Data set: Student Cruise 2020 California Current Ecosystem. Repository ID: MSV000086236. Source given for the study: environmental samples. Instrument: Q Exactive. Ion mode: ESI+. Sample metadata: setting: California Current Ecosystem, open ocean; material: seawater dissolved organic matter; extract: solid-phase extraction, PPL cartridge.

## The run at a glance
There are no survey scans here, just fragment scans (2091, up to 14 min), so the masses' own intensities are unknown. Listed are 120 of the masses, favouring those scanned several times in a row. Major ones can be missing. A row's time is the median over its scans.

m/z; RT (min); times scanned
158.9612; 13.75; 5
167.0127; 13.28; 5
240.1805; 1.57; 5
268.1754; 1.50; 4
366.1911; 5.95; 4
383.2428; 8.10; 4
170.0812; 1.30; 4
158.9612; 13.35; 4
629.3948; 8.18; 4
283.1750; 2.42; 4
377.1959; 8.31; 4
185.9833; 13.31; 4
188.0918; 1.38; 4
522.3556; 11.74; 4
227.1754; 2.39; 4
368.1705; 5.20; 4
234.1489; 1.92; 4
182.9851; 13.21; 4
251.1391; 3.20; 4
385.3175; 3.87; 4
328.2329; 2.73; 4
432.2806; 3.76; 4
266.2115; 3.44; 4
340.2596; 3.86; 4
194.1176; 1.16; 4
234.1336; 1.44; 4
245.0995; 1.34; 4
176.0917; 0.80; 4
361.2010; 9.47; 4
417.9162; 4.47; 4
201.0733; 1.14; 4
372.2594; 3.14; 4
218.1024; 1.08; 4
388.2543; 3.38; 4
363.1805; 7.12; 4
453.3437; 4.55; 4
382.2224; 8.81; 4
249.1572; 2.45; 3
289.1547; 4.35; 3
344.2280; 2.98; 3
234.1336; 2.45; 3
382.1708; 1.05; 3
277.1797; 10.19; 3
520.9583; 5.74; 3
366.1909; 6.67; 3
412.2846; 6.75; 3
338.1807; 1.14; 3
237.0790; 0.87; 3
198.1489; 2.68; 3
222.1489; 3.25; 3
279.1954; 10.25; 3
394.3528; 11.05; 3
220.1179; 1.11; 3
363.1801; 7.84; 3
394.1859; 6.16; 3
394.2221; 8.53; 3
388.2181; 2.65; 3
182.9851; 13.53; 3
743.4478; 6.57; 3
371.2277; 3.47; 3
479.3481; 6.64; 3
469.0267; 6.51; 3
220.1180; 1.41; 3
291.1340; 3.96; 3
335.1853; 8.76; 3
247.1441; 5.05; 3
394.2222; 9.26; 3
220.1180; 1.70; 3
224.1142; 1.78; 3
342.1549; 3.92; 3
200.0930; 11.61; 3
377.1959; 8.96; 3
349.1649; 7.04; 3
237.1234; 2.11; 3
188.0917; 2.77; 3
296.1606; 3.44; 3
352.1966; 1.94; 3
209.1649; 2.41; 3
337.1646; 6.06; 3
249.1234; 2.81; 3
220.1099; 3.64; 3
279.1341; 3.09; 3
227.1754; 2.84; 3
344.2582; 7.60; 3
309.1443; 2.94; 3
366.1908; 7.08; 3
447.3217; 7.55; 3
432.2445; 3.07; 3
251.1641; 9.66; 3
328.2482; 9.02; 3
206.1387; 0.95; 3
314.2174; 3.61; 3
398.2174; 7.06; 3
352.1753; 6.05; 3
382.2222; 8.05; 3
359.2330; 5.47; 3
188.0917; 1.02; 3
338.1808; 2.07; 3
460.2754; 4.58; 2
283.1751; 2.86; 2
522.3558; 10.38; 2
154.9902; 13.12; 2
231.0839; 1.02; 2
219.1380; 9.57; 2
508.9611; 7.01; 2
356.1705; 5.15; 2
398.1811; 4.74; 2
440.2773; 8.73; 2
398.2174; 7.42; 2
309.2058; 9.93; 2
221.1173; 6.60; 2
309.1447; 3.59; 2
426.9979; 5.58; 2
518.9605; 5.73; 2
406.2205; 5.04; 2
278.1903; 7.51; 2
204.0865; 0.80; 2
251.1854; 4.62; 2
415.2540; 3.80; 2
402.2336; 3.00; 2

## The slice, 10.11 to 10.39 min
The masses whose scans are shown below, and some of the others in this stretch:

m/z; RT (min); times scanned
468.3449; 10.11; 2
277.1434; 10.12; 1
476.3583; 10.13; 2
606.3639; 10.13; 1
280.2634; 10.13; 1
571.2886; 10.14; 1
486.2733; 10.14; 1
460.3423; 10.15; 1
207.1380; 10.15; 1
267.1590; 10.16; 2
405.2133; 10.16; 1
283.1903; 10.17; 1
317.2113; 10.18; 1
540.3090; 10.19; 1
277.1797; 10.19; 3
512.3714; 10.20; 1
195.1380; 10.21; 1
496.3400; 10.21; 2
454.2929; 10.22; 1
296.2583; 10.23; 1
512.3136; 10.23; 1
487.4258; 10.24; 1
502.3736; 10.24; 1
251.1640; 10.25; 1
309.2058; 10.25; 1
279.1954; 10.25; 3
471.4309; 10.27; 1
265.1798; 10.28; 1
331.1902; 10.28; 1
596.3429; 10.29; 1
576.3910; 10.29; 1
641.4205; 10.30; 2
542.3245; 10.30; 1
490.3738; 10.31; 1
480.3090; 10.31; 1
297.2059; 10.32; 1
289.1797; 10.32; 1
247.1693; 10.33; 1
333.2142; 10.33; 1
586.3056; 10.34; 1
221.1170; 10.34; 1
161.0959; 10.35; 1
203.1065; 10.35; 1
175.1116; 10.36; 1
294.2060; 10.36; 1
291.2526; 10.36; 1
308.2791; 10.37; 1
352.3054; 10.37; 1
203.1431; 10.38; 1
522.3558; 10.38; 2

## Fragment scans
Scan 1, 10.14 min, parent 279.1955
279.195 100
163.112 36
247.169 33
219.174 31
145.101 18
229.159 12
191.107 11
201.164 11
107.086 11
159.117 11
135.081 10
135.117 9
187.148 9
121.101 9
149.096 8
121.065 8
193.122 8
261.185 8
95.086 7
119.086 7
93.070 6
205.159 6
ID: The ion is C17H27O3+. (p = 1.00).
Fragment ions: 93.070 = C7H9+; 95.086 = C7H11+; 107.086 = C8H11+; 119.086 = C9H11+; 121.065 = C8H9O+; 121.101 = C9H13+; 135.081 = C9H11O+; 135.117 = C10H15+; 145.101 = C11H13+; 149.096 = C10H13O+; 159.117 = C12H15+; 163.112 = C11H15O+; 187.148 = C14H19+; 191.107 = C12H15O2+; 193.122 = C12H17O2+; 201.164 = C15H21+; 205.159 = C14H21O+; 219.174 = C15H23O+; 229.159 = C16H21O+; 247.169 = C16H23O2+; 261.185 = C17H25O2+; 279.195 = C17H27O3+ precursor

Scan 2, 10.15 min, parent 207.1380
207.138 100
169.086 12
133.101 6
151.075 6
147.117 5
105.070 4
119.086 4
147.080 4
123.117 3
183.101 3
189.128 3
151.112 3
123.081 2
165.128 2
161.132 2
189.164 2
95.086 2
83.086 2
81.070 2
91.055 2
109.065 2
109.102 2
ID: The ion is C13H19O2+. (p = 1.00).
Fragment ions: 81.070 = C6H9+; 83.086 = C6H11+; 91.055 = C7H7+; 95.086 = C7H11+; 105.070 = C8H9+; 109.065 = C7H9O+; 109.102 = C8H13+; 119.086 = C9H11+; 123.081 = C8H11O+; 123.117 = C9H15+; 147.080 = C10H11O+; 147.117 = C11H15+; 151.075 = C9H11O2+; 151.112 = C10H15O+; 161.132 = C12H17+; 165.128 = C11H17O+; 189.128 = C13H17O+; 207.138 = C13H19O2+ precursor

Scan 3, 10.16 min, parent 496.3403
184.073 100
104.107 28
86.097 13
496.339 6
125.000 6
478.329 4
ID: Lipid: LPC 16:0 (C24H50NO7P, [M+H]+).
Fragment ions: 86.097 = C5H12N+; 104.107 = C5H14NO+; 125.000 = C2H6O4P+; 184.073 = C5H15NO4P+; 496.339 = C24H51NO7P+ precursor

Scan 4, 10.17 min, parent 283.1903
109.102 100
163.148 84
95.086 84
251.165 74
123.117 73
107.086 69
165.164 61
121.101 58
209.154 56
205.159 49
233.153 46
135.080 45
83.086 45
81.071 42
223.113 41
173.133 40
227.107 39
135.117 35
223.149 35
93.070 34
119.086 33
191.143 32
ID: Ion C16H27O4+, likely [M+H]+ of C16H26O4; structure open. (p = 0.82).
Fragment ions: 81.071 = C6H9+; 83.086 = C6H11+; 93.070 = C7H9+; 95.086 = C7H11+; 107.086 = C8H11+; 109.102 = C8H13+; 119.086 = C9H11+; 121.101 = C9H13+; 123.117 = C9H15+; 135.080 = C9H11O+; 135.117 = C10H15+; 163.148 = C12H19+; 165.164 = C12H21+; 173.133 = C13H17+; 205.159 = C14H21O+; 209.154 = C13H21O2+; 251.165 = C15H23O3+

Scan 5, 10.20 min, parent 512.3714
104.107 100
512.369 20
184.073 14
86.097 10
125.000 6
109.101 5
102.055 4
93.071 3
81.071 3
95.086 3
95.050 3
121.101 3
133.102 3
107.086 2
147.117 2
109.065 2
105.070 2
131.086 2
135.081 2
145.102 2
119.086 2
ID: The ion is C25H55NO7P+. (p = 0.96). Likely class: Glycerophospholipids.
Fragment ions: 86.097 = C5H12N+; 104.107 = C5H14NO+; 109.101 = C8H13+; 125.000 = C2H6O4P+; 184.073 = C5H15NO4P+; 512.369 = C25H55NO7P+ precursor

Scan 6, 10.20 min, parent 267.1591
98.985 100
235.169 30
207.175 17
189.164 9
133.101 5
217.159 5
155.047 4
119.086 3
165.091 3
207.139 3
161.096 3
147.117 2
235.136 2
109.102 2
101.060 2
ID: Ion C15H23O4+, likely [M+H]+ of C15H22O4; structure open. Much of the strong signal is not assigned to this ion.

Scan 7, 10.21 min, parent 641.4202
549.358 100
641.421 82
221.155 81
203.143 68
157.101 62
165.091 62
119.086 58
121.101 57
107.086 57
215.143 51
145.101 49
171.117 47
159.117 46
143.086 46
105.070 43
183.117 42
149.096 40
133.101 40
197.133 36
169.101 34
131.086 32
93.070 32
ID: The ion is C42H57O5+. (p = 0.95). Likely class: Prenol lipids.
Fragment ions: 93.070 = C7H9+; 105.070 = C8H9+; 107.086 = C8H11+; 119.086 = C9H11+; 121.101 = C9H13+; 131.086 = C10H11+; 143.086 = C11H11+; 145.101 = C11H13+; 149.096 = C10H13O+; 157.101 = C12H13+; 159.117 = C12H15+; 165.091 = C10H13O2+; 169.101 = C13H13+; 171.117 = C13H15+; 183.117 = C14H15+; 197.133 = C15H17+; 203.143 = C14H19O+; 215.143 = C15H19O+; 221.155 = C14H21O2+; 549.358 = C35H49O5+; 641.421 = C42H57O5+ precursor
Structure candidates for C42H58O6 [M+H-H2O]+, most likely first: 0.23 Fucoxanthin, CC(=O)OC1CC(C)(C)C(=C=CC(C)=CC=CC(C)=CC=CC=C(C)C=CC=C(C)C(=O)CC23OC2(C)CC(O)CC3(C)C)C(C)(O)C1; 0.77 not listed

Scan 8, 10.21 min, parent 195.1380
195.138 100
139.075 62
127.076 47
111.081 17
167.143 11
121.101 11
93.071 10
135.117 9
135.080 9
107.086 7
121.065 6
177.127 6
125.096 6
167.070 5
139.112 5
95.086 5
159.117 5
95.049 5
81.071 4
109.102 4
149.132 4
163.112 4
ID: The ion is C12H19O2+. (p = 1.00).
Fragment ions: 81.071 = C6H9+; 93.071 = C7H9+; 95.049 = C6H7O+; 95.086 = C7H11+; 107.086 = C8H11+; 109.102 = C8H13+; 111.081 = C7H11O+; 121.065 = C8H9O+; 121.101 = C9H13+; 125.096 = C8H13O+; 127.076 = C7H11O2+; 135.080 = C9H11O+; 135.117 = C10H15+; 139.075 = C8H11O2+; 139.112 = C9H15O+; 149.132 = C11H17+; 159.117 = C12H15+; 163.112 = C11H15O+; 167.143 = C11H19O+; 177.127 = C12H17O+; 195.138 = C12H19O2+ precursor

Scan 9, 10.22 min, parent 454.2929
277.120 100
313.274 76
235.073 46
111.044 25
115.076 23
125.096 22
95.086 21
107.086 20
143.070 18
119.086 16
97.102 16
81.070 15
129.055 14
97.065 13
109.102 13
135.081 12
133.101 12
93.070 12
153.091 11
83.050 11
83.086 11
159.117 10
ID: Fragments are those of a lysophosphatidylethanolamine. Mass fits LPE 16:0, C21H44NO7P, as [M+H]+.
Fragment ions: 81.070 = C6H9+; 83.050 = C5H7O+; 83.086 = C6H11+; 93.070 = C7H9+; 95.086 = C7H11+; 97.065 = C6H9O+; 97.102 = C7H13+; 107.086 = C8H11+; 109.102 = C8H13+; 111.044 = C6H7O2+; 115.076 = C6H11O2+; 119.086 = C9H11+; 125.096 = C8H13O+; 129.055 = C6H9O3+; 135.081 = C9H11O+; 143.070 = C7H11O3+; 153.091 = C9H13O2+; 159.117 = C12H15+; 235.073 = C9H16O5P+; 313.274 = C19H37O3+

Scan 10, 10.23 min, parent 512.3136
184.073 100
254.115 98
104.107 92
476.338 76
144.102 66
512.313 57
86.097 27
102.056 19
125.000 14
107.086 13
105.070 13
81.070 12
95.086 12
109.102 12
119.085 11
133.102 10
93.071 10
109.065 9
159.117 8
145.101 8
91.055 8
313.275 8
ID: Neutral losses: HCl to 476.338. Fragments with one fitting formula: 159.117 C12H15+, 144.102 C7H14NO2+, 119.085 C9H11+, 109.102 C8H13+, 109.065 C7H9O+, 107.086 C8H11+, 105.070 C8H9+, 104.107 C5H14NO+, 102.056 C4H8NO2+, 95.086 C7H11+, 93.071 C7H9+, 91.055 C7H7+, 86.097 C5H12N+, 81.070 C6H9+.

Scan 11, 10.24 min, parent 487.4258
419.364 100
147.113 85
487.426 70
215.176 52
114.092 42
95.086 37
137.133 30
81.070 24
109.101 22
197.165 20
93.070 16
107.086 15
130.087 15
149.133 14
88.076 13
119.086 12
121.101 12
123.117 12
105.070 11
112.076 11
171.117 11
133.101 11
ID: Tentative composition C31H55N2O2+. (p = 0.89).
Fragment ions: 81.070 = C6H9+; 88.076 = C4H10NO+; 93.070 = C7H9+; 95.086 = C7H11+; 105.070 = C8H9+; 107.086 = C8H11+; 109.101 = C8H13+; 112.076 = C6H10NO+; 114.092 = C6H12NO+; 119.086 = C9H11+; 121.101 = C9H13+; 123.117 = C9H15+; 130.087 = C6H12NO2+; 137.133 = C10H17+; 147.113 = C6H15N2O2+; 149.133 = C11H17+; 171.117 = C13H15+; 197.165 = C11H21N2O+; 215.176 = C11H23N2O2+; 419.364 = C26H47N2O2+; 487.426 = C31H55N2O2+ precursor

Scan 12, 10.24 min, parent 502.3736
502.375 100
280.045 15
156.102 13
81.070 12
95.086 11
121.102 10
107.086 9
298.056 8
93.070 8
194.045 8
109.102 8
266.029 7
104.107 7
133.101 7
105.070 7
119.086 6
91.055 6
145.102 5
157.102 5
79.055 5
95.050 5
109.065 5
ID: Tentative composition C27H52NO7+. The call may need more than this one scan. (p = 0.64).
Fragment ions: 79.055 = C6H7+; 81.070 = C6H9+; 91.055 = C7H7+; 93.070 = C7H9+; 95.050 = C6H7O+; 95.086 = C7H11+; 105.070 = C8H9+; 107.086 = C8H11+; 109.065 = C7H9O+; 109.102 = C8H13+; 119.086 = C9H11+; 121.102 = C9H13+; 145.102 = C11H13+; 156.102 = C8H14NO2+; 157.102 = C12H13+; 194.045 = C9H8NO4+; 502.375 = C27H52NO7+ precursor

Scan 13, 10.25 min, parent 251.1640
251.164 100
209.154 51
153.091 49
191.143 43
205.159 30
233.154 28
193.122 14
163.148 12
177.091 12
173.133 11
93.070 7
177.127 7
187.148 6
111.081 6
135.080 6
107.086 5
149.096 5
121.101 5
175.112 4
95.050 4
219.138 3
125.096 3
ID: The ion is C15H23O3+. (p = 1.00).
Fragment ions: 93.070 = C7H9+; 95.050 = C6H7O+; 107.086 = C8H11+; 111.081 = C7H11O+; 121.101 = C9H13+; 125.096 = C8H13O+; 135.080 = C9H11O+; 149.096 = C10H13O+; 153.091 = C9H13O2+; 163.148 = C12H19+; 173.133 = C13H17+; 175.112 = C12H15O+; 177.091 = C11H13O2+; 177.127 = C12H17O+; 187.148 = C14H19+; 191.143 = C13H19O+; 193.122 = C12H17O2+; 205.159 = C14H21O+; 209.154 = C13H21O2+; 219.138 = C14H19O2+; 233.154 = C15H21O2+; 251.164 = C15H23O3+ precursor

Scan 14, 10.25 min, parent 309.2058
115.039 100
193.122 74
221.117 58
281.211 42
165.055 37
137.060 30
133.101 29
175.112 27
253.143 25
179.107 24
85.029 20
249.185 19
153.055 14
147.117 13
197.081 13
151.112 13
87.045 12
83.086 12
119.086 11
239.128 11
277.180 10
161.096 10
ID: The ion is C18H29O4+. (p = 1.00).
Fragment ions: 83.086 = C6H11+; 85.029 = C4H5O2+; 87.045 = C4H7O2+; 115.039 = C5H7O3+; 119.086 = C9H11+; 137.060 = C8H9O2+; 147.117 = C11H15+; 151.112 = C10H15O+; 153.055 = C8H9O3+; 161.096 = C11H13O+; 165.055 = C9H9O3+; 175.112 = C12H15O+; 179.107 = C11H15O2+; 193.122 = C12H17O2+; 197.081 = C10H13O4+; 221.117 = C13H17O3+; 239.128 = C13H19O4+; 249.185 = C16H25O2+; 253.143 = C14H21O4+; 277.180 = C17H25O3+; 281.211 = C17H29O3+

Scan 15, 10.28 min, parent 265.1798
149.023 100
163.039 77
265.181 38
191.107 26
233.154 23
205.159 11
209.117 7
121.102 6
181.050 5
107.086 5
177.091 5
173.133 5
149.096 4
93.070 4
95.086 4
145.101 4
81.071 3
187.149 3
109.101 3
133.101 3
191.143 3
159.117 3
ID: The ion is C16H25O3+. Much of the strong signal is not assigned to this ion.

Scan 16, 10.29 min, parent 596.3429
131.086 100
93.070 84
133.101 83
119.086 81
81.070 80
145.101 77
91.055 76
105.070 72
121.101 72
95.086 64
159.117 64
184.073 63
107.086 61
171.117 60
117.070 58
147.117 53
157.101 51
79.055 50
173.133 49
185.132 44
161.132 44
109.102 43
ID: Formula candidates: C31H50NO10+ 0.81. Assuming C31H50NO10+: fragment formulas: 185.132 C14H17+, 173.133 C13H17+, 171.117 C13H15+, 161.132 C12H17+, 159.117 C12H15+, 157.101 C12H13+, 147.117 C11H15+, 145.101 C11H13+, 131.086 C10H11+, 121.101 C9H13+, 119.086 C9H11+, 117.070 C9H9+, 109.102 C8H13+, 107.086 C8H11+, 105.070 C8H9+, 95.086 C7H11+, 93.070 C7H9+, 91.055 C7H7+, 81.070 C6H9+, 79.055 C6H7+.

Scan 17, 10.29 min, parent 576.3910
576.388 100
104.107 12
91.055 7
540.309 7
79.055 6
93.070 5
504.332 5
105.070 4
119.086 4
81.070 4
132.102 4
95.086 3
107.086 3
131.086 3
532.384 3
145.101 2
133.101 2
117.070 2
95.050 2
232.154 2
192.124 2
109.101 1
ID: Fragments with one fitting formula: 145.101 C11H13+, 132.102 C6H14NO2+, 131.086 C10H11+, 119.086 C9H11+, 117.070 C9H9+, 109.101 C8H13+, 107.086 C8H11+, 105.070 C8H9+, 104.107 C5H14NO+, 95.086 C7H11+, 95.050 C6H7O+, 93.070 C7H9+, 91.055 C7H7+, 81.070 C6H9+, 79.055 C6H7+.

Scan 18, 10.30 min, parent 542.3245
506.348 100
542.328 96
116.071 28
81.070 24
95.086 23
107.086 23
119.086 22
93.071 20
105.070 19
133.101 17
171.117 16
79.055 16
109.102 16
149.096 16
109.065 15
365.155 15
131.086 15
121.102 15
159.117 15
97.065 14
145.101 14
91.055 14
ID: Tentative composition C28H49NO7P+. The call may need more than this one scan. (p = 0.56).
Fragment ions: 79.055 = C6H7+; 81.070 = C6H9+; 91.055 = C7H7+; 93.071 = C7H9+; 95.086 = C7H11+; 97.065 = C6H9O+; 105.070 = C8H9+; 107.086 = C8H11+; 109.065 = C7H9O+; 109.102 = C8H13+; 116.071 = C5H10NO2+; 119.086 = C9H11+; 121.102 = C9H13+; 131.086 = C10H11+; 145.101 = C11H13+; 149.096 = C10H13O+; 159.117 = C12H15+; 171.117 = C13H15+; 542.328 = C28H49NO7P+ precursor

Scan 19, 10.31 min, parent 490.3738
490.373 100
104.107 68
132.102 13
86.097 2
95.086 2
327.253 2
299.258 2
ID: [M+H]+ of C26H51NO7; probably LDGCC 16:0, CCCCCCCCCCCCCCCC(=O)OCC(O)COC(OCC[N+](C)(C)C)C(=O)[O-] or a near isomer. (p = 0.84).
Fragment ions: 104.107 = C5H14NO+; 132.102 = C6H14NO2+; 490.373 = C26H52NO7+ precursor

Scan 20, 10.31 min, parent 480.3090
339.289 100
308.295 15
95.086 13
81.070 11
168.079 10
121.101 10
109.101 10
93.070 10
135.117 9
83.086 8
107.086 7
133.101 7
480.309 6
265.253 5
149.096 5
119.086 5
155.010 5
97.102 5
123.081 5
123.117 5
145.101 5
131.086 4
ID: Lipid: LPE 18:1 (C23H46NO7P, [M+H]+). The chain is known only by its carbons and double bonds.
Fragment ions: 81.070 = C6H9+; 83.086 = C6H11+; 93.070 = C7H9+; 95.086 = C7H11+; 97.102 = C7H13+; 107.086 = C8H11+; 109.101 = C8H13+; 119.086 = C9H11+; 121.101 = C9H13+; 123.081 = C8H11O+; 123.117 = C9H15+; 131.086 = C10H11+; 135.117 = C10H15+; 145.101 = C11H13+; 149.096 = C10H13O+; 155.010 = C3H8O5P+; 168.079 = C5H15NO3P+; 265.253 = C18H33O+; 308.295 = C20H38NO+; 339.289 = C21H39O3+; 480.309 = C23H47NO7P+ precursor

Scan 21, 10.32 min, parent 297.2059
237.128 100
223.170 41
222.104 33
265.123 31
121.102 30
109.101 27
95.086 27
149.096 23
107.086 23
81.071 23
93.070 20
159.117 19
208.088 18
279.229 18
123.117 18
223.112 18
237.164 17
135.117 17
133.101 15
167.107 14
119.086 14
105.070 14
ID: Tentative composition C17H29O4+. This scan alone may not settle the call. (p = 0.87).
Fragment ions: 81.071 = C6H9+; 93.070 = C7H9+; 95.086 = C7H11+; 105.070 = C8H9+; 107.086 = C8H11+; 109.101 = C8H13+; 119.086 = C9H11+; 121.102 = C9H13+; 123.117 = C9H15+; 135.117 = C10H15+; 149.096 = C10H13O+; 159.117 = C12H15+; 167.107 = C10H15O2+; 223.170 = C14H23O2+

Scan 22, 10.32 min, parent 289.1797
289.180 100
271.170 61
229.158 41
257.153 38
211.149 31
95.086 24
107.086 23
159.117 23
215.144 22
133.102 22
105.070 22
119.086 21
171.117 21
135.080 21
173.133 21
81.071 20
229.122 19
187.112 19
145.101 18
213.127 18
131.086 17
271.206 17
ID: The ion is C18H25O3+. (p = 1.00).
Fragment ions: 81.071 = C6H9+; 95.086 = C7H11+; 105.070 = C8H9+; 107.086 = C8H11+; 119.086 = C9H11+; 131.086 = C10H11+; 135.080 = C9H11O+; 145.101 = C11H13+; 159.117 = C12H15+; 171.117 = C13H15+; 173.133 = C13H17+; 187.112 = C13H15O+; 211.149 = C16H19+; 213.127 = C15H17O+; 215.144 = C15H19O+; 229.122 = C15H17O2+; 271.170 = C18H23O2+; 289.180 = C18H25O3+ precursor

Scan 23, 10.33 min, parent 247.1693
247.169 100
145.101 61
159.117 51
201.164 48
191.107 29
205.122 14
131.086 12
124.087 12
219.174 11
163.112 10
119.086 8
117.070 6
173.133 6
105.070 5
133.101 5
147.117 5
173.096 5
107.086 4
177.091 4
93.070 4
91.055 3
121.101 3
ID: The ion is C16H23O2+. (p = 1.00).
Fragment ions: 91.055 = C7H7+; 93.070 = C7H9+; 105.070 = C8H9+; 107.086 = C8H11+; 117.070 = C9H9+; 119.086 = C9H11+; 121.101 = C9H13+; 131.086 = C10H11+; 145.101 = C11H13+; 147.117 = C11H15+; 159.117 = C12H15+; 163.112 = C11H15O+; 173.096 = C12H13O+; 173.133 = C13H17+; 177.091 = C11H13O2+; 191.107 = C12H15O2+; 201.164 = C15H21+; 205.122 = C13H17O2+; 219.174 = C15H23O+; 247.169 = C16H23O2+ precursor

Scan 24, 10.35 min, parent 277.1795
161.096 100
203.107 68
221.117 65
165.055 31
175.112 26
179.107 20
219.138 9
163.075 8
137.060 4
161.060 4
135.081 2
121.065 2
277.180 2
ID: The ion is C17H25O3+. (p = 1.00).
Fragment ions: 161.096 = C11H13O+; 163.075 = C10H11O2+; 165.055 = C9H9O3+; 175.112 = C12H15O+; 179.107 = C11H15O2+; 203.107 = C13H15O2+; 219.138 = C14H19O2+; 221.117 = C13H17O3+; 277.180 = C17H25O3+ precursor
Structure candidates for C17H24O3 [M+H]+, most likely first: 0.10 CC(C)(C)C1=CC(=CC(=O)CO)C=C(C(C)(C)C)C1=O; 0.90 not listed

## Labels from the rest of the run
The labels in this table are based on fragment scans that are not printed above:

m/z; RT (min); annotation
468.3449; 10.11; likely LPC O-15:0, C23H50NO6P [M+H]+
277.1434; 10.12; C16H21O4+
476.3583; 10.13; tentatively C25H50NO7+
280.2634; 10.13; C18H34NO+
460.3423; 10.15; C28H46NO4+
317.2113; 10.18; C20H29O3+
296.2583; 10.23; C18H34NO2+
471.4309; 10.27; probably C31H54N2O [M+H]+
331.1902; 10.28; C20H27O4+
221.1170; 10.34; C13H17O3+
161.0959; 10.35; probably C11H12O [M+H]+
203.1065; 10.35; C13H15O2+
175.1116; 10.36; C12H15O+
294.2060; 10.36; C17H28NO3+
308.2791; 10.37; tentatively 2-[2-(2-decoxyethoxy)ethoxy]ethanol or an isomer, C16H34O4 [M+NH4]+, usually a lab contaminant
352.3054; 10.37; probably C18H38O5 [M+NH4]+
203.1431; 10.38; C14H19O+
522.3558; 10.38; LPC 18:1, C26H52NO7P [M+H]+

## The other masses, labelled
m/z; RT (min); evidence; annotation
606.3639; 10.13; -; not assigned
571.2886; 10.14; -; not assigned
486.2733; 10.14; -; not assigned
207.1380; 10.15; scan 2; C13H19O2+
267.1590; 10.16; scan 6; probably C15H22O4 [M+H]+ (the spectrum may be mixed)
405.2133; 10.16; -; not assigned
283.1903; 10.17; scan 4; probably C16H26O4 [M+H]+
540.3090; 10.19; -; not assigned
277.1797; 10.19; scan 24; C17H25O3+
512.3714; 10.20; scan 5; C25H55NO7P+
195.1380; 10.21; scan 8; C12H19O2+
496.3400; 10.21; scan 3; LPC 16:0, C24H50NO7P [M+H]+
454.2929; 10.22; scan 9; LPE 16:0, C21H44NO7P [M+H]+
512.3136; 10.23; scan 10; not assigned
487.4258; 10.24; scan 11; tentatively C31H55N2O2+
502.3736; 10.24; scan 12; tentatively C27H52NO7+, in a PEG-type series, so probably a contaminant
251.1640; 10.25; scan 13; C15H23O3+
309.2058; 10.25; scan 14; C18H29O4+
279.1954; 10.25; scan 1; C17H27O3+
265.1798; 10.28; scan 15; probably C16H25O3+ (the spectrum may be mixed)
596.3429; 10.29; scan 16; not assigned
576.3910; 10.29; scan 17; not assigned
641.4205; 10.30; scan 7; C42H57O5+
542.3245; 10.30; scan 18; tentatively C28H49NO7P+
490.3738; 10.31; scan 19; likely LDGCC 16:0 or an isomer, C26H51NO7 [M+H]+
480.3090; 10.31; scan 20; LPE 18:1, C23H46NO7P [M+H]+
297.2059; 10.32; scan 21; tentatively C17H29O4+
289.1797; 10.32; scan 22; C18H25O3+
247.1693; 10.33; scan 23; C16H23O2+
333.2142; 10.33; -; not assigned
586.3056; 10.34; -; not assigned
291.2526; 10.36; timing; probably [M+H]+ of the molecule that gives 308.2791 (tentatively 2-[2-(2-decoxyethoxy)ethoxy]ethanol or an isomer), usually a lab contaminant

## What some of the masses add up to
- At 10.37 min, 2 masses probably come from one molecule, tentatively 2-[2-(2-decoxyethoxy)ethoxy]ethanol or an isomer (C16H34O4), usually a lab contaminant: 308.2791 [M+NH4]+ and 291.2526 [M+H]+.